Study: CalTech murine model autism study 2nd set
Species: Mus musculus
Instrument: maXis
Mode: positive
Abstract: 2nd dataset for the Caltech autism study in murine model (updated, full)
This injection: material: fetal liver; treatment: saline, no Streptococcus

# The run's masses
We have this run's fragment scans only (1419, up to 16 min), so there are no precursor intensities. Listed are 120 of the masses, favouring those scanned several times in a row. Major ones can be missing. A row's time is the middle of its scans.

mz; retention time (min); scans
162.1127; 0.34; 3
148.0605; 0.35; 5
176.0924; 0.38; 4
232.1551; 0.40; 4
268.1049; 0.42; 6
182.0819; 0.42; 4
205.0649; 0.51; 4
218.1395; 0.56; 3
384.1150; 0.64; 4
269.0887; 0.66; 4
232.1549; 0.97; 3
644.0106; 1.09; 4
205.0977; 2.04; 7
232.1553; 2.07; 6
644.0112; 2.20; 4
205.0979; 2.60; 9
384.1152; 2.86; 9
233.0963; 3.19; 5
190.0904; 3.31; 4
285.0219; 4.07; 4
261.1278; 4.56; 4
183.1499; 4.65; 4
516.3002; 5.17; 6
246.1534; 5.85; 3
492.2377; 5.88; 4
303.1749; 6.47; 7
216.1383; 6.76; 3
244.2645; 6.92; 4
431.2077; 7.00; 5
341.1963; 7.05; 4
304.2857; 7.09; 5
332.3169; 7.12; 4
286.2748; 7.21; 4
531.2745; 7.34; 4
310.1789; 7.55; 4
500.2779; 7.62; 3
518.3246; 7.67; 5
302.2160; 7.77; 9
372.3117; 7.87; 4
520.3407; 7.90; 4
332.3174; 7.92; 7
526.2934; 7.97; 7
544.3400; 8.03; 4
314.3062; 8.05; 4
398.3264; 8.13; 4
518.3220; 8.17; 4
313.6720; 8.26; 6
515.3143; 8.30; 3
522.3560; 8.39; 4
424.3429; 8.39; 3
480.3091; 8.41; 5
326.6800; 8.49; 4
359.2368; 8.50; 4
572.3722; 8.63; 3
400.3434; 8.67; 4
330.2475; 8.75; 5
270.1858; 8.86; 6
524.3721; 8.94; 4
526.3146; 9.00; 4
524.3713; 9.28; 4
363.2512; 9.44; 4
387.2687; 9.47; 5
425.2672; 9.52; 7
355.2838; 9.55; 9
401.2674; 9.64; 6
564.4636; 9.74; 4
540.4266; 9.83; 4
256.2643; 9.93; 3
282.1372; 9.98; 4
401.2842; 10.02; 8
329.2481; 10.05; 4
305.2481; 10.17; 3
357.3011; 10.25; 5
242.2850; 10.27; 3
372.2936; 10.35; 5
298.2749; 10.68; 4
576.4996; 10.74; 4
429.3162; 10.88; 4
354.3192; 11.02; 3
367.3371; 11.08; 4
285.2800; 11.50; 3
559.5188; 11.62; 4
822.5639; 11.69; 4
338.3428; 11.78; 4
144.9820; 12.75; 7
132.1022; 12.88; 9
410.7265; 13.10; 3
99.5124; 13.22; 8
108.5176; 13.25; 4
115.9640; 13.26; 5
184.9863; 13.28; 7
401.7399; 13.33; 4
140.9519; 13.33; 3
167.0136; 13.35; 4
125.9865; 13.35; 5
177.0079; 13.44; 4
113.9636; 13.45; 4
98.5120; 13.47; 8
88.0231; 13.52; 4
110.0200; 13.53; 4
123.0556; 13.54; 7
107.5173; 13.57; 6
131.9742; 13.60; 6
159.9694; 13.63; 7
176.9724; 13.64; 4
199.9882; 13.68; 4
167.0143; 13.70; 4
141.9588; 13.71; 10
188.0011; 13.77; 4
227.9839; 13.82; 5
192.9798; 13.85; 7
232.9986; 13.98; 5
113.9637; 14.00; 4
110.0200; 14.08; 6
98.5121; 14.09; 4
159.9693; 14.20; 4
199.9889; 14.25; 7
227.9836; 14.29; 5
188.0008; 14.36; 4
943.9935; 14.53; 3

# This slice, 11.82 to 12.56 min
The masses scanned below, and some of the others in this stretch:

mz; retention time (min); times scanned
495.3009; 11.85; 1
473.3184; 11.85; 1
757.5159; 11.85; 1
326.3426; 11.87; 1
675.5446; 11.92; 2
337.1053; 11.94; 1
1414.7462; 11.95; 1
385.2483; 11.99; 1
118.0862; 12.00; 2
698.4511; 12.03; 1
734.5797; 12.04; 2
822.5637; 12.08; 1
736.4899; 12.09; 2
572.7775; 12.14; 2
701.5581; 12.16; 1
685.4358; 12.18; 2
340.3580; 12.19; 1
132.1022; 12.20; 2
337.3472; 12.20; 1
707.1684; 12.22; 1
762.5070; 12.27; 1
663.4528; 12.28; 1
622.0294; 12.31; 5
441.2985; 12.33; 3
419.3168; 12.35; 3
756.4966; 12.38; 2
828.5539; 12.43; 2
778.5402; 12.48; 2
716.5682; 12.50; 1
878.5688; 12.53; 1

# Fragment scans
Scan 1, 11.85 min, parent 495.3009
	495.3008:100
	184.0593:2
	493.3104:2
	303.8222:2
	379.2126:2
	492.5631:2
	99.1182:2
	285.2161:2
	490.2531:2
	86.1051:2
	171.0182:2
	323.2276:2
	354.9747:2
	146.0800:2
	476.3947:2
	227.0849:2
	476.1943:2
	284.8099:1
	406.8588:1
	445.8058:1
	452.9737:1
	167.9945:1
Composition C29H45NaO3P+; not identified further. This ion alone may not settle the call.

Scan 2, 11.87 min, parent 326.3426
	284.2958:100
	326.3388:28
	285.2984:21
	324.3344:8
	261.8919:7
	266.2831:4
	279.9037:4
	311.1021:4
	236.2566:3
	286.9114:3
Composition C21H44NO+; not identified further.
Annotated peaks:
266.2831 C18H36N+ loss of C3H8O
284.2958 C18H38NO+ loss of C3H6
326.3388 C21H44NO+ precursor

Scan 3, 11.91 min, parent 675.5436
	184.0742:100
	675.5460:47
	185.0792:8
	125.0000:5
Fragments are those of a sphingomyelin. Mass fits SM 32:1;O2, C37H75N2O6P, as [M+H]+. Sum composition; the individual chains are not resolved.
Annotated peaks:
125.0000 C2H6O4P+
184.0742 C5H15NO4P+
675.5460 C37H76N2O6P+ precursor

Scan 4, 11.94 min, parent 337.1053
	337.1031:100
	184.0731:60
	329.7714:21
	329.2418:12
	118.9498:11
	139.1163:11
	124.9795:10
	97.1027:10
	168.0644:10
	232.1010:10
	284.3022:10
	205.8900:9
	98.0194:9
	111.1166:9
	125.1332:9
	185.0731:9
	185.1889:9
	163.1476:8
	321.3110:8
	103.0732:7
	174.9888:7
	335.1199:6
By mass alone: 125.1332 C9H17+, 111.1166 C8H15+. No confident formula. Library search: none.

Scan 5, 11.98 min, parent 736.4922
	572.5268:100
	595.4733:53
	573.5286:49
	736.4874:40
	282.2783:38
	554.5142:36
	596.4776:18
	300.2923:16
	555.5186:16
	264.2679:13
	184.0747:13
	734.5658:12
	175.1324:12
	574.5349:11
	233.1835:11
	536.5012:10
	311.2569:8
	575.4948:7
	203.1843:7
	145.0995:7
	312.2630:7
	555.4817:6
Best ion formula, uncertain: C41H71NO8P+. Class: Glycerophospholipids.
Annotated peaks:
175.1324 C9H19O3+
264.2679 C18H34N+
282.2783 C18H36NO+
300.2923 C18H38NO2+
311.2569 C19H35O3+
536.5012 C34H66NO3+ loss of C7H5O5P
595.4733 C39H63O4+ loss of C2H8NO4P
736.4874 C41H71NO8P+ precursor

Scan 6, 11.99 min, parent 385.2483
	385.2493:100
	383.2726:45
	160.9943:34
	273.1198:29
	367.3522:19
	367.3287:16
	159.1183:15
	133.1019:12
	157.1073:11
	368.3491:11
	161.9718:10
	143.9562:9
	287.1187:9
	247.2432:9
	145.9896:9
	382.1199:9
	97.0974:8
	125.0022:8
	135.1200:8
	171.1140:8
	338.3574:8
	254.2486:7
By mass alone: 159.1183 C12H15+, 133.1019 C10H13+. No confident formula. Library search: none.

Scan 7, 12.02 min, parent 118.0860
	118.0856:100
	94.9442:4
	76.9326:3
Best ion formula, uncertain: C5H12NO2+.

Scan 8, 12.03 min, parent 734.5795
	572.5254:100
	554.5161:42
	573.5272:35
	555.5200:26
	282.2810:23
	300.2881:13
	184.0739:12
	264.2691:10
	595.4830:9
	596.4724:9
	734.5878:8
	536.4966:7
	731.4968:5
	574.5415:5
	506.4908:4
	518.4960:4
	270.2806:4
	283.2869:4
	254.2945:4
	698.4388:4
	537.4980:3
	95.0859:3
Likely formula C40H79NO10 ([M+H]+, ion C40H80NO10+).
Annotated peaks:
264.2691 C18H34N+
270.2806 C17H36NO+
282.2810 C18H36NO+
300.2881 C18H38NO2+
506.4908 C33H64NO2+
554.5161 C34H68NO4+ loss of C6H12O6
572.5254 C34H70NO5+ loss of C6H10O5
574.5415 C34H72NO5+ loss of C6H8O5
595.4830 C32H67O9+ loss of C8H13NO
596.4724 C31H66NO9+ loss of C9H14O

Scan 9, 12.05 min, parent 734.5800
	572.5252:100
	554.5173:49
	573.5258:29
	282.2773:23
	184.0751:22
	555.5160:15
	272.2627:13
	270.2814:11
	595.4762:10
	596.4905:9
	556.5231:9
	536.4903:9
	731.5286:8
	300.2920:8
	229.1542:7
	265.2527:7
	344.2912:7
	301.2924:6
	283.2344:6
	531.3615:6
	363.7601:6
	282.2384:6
Likely formula C40H79NO10 ([M+H]+, ion C40H80NO10+).
Annotated peaks:
184.0751 C12H10NO+
265.2527 C18H33O+
270.2814 C17H36NO+
300.2920 C18H38NO2+
554.5173 C34H68NO4+ loss of C6H12O6
555.5160 C38H67O2+
572.5252 C34H70NO5+ loss of C6H10O5
595.4762 C32H67O9+ loss of C8H13NO

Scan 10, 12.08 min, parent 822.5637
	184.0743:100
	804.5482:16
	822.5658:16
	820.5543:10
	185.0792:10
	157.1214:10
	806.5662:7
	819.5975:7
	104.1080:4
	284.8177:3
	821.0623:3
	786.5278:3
Probably PC 38:6;O, C46H80NO9P, as [M+H]+.
Annotated peaks:
104.1080 C5H14NO+
157.1214 C9H17O2+
184.0743 C5H15NO4P+
822.5658 C46H81NO9P+ precursor

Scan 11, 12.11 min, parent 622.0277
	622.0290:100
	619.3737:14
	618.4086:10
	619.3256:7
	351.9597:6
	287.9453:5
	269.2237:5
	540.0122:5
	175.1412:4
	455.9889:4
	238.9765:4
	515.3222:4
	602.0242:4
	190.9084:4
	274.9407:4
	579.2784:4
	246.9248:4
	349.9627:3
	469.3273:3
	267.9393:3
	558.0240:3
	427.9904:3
Mass differences fit HF to 602.0242. No confident formula. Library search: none.

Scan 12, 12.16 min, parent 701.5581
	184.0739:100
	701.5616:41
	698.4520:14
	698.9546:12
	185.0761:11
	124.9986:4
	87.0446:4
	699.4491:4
SM 34:2;O2, C39H77N2O6P, [M+H]+; sphingomyelin by its class-specific fragments.
Annotated peaks:
124.9986 C4HN2O3+
184.0739 C5H15NO4P+
701.5616 C39H78N2O6P+ precursor

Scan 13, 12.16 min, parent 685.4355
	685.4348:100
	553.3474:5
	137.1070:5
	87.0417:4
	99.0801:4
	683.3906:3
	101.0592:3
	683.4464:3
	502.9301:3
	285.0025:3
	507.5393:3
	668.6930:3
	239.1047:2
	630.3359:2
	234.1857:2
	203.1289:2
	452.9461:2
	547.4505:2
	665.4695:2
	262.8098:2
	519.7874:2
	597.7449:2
Best ion formula, uncertain: C42H63NaO4P+. This ion alone may not settle the call.

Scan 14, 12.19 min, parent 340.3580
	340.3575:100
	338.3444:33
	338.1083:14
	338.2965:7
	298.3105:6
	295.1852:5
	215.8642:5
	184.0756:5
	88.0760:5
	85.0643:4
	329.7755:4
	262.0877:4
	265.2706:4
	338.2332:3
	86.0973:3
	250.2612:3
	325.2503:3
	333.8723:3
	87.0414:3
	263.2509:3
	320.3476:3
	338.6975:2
Best ion formula, uncertain: C22H46NO+.

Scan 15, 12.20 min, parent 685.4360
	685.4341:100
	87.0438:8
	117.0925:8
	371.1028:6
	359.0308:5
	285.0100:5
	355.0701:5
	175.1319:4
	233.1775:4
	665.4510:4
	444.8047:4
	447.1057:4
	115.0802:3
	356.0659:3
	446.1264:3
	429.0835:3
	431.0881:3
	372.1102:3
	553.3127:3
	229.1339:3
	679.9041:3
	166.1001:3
Composition C42H63NaO4P+; not identified further. This ion alone may not settle the call.

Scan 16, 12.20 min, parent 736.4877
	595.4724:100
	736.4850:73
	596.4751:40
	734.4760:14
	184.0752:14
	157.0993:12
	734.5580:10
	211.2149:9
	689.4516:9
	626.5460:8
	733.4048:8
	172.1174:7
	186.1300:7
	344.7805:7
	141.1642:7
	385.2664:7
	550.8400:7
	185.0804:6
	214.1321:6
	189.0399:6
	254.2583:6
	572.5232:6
The ion is best explained as C41H71NO8P+.
Annotated peaks:
141.1642 C10H21+
184.0752 C12H10NO+
595.4724 C39H63O4+ loss of C2H8NO4P
689.4516 C40H66O7P+ loss of CH5NO
736.4850 C41H71NO8P+ precursor

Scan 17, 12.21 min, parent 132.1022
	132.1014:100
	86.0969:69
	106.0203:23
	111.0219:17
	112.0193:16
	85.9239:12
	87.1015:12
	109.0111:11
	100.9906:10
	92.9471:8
Likely formula C6H13NO2 ([M+H]+, ion C6H14NO2+).

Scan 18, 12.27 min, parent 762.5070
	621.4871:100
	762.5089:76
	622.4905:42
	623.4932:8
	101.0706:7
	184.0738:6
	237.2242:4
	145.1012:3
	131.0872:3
Composition C43H73NO8P+; not identified further.

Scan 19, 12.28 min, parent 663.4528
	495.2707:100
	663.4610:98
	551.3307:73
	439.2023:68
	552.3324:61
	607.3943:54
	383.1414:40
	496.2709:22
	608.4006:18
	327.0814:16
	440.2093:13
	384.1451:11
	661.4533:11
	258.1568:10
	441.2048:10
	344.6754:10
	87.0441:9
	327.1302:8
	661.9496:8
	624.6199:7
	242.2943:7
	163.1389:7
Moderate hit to Tris(2,4-di-tert-butylphenyl)phosphate, CC(C)(C)c1ccc(OP(=O)(Oc2ccc(C(C)(C)C)cc2C(C)(C)C)Oc2ccc(C(C)(C)C)cc2C(C)(C)C)c(C(C)(C)C)c1; C42H63O4P as [M+H]+. The formula is firmer than the structure. Class: Organic phosphoric acids and derivatives.
Annotated peaks:
383.1414 C22H24O4P+
439.2023 C26H32O4P+
440.2093 C26H33O4P+•
495.2707 C30H40O4P+ loss of C12H24
496.2709 C30H41O4P+•
551.3307 C34H48O4P+ loss of C8H16
607.3943 C38H56O4P+ loss of C4H8
663.4610 C42H64O4P+ precursor

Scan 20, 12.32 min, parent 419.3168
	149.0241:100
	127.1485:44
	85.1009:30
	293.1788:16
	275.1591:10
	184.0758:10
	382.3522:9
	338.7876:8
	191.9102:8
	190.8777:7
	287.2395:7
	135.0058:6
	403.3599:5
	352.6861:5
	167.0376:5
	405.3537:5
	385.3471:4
Likely formula C26H42O4 ([M+H]+, ion C26H43O4+). Class: Benzene and substituted derivatives. A better scan would help confirm this.
Possible structures for C26H42O4 [M+H]+ (probability):
Diisononyl phthalate, CC(C)CCCCCCOC(=O)c1ccccc1C(=O)OCCCCCCC(C)C: 9%
Bis(3,5,5-trimethylhexyl) phthalate, CC(CCOC(=O)c1ccccc1C(=O)OCCC(C)CC(C)(C)C)CC(C)(C)C: 3%
Di(2,6-dimethyl-4-heptyl) phthalate, CC(C)CC(CC(C)C)OC(=O)c1ccccc1C(=O)OC(CC(C)C)CC(C)C: 3%
Octyl decyl phthalate, CCCCCCCCCCOC(=O)c1ccccc1C(=O)OCCCCCCCC: 3%
Dinonyl phthalate, CCCCCCCCCOC(=O)c1ccccc1C(=O)OCCCCCCCCC: 3%
something else: 79%
Annotated peaks:
85.1009 C6H13+
127.1485 C9H19+
149.0241 C8H5O3+
287.2395 C20H31O+ loss of C6H12O3

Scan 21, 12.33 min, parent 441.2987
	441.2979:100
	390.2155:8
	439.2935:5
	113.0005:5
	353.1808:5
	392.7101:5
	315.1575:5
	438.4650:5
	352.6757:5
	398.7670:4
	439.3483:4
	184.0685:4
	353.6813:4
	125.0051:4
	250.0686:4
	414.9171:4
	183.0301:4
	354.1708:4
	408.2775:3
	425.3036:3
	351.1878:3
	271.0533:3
Elutes with scan 20, and together they fit one molecule, C26H42O4, as [M+H]+ there and [M+Na]+ here. The ion is then C26H42NaO4+.

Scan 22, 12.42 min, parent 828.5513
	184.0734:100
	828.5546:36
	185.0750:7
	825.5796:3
PC 40:9, C48H78NO8P, [M+H]+; phosphatidylcholine by its class-specific fragments.
Annotated peaks:
184.0734 C5H15NO4P+
828.5546 C48H79NO8P+ precursor

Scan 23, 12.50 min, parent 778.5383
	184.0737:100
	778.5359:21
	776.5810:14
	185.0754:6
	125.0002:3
Lipid: PC 36:6 (C44H76NO8P, [M+H]+). Only the total of carbons and double bonds is known.
Annotated peaks:
184.0737 C5H15NO4P+
778.5359 C44H77NO8P+ precursor

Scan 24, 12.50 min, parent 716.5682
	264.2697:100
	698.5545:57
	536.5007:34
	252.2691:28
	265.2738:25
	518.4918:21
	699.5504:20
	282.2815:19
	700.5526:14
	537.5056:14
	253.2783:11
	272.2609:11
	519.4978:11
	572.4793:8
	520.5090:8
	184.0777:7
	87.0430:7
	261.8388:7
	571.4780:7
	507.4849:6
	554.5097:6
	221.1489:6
Likely formula C40H77NO9 ([M+H]+, ion C40H78NO9+).
Annotated peaks:
87.0430 C4H7O2+
252.2691 C17H34N+
264.2697 C18H34N+
272.2609 C16H34NO2+
282.2815 C18H36NO+
518.4918 C34H64NO2+ loss of C6H14O7
520.5090 C34H66NO2+ loss of C6H12O7
536.5007 C34H66NO3+ loss of C6H12O6
698.5545 C40H76NO8+ loss of H2O

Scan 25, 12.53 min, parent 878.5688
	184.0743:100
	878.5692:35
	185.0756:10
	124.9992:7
phosphatidylcholine; PC 44:12; C52H80NO8P; [M+H]+.
Annotated peaks:
124.9992 C2H6O4P+
184.0743 C5H15NO4P+
878.5692 C52H81NO8P+ precursor

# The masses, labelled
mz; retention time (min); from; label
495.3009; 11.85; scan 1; probably C29H45NaO3P+
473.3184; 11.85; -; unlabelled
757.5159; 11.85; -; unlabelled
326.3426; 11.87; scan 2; C21H44NO+
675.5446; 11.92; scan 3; SM 32:1;O2, C37H75N2O6P [M+H]+
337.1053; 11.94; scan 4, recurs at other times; unlabelled (perhaps background, or a peak's tail)
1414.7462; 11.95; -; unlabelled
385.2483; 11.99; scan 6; unlabelled
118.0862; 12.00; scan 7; tentatively C5H12NO2+
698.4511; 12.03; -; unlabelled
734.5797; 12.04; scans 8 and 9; probably C40H79NO10 [M+H]+
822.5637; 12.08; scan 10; likely PC 38:6;O, C46H80NO9P [M+H]+
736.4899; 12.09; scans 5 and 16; tentatively C41H71NO8P+
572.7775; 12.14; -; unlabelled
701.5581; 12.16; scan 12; SM 34:2;O2, C39H77N2O6P [M+H]+
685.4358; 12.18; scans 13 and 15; tentatively C42H63NaO4P+
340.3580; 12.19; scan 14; tentatively C22H46NO+
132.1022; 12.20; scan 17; probably C6H13NO2 [M+H]+
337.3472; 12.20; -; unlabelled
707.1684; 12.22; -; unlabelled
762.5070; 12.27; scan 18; probably C43H73NO8P+
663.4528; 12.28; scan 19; tentatively Tris(2,4-di-tert-butylphenyl)phosphate or an isomer, C42H63O4P [M+H]+, usually a lab contaminant
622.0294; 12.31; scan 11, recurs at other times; unlabelled (perhaps background, or a peak's tail)
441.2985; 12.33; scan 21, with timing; probably [M+Na]+ of the molecule that gives 419.3168 (C26H42O4)
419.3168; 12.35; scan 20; probably C26H42O4 [M+H]+
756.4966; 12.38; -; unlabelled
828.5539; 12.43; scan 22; PC 40:9, C48H78NO8P [M+H]+
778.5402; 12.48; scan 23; PC 36:6, C44H76NO8P [M+H]+
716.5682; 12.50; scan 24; probably C40H77NO9 [M+H]+
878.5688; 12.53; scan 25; PC 44:12, C52H80NO8P [M+H]+

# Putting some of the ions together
- At 12.35 min, 2 masses probably come from one molecule, C26H42O4: 419.3168 [M+H]+ and 441.2985 [M+Na]+.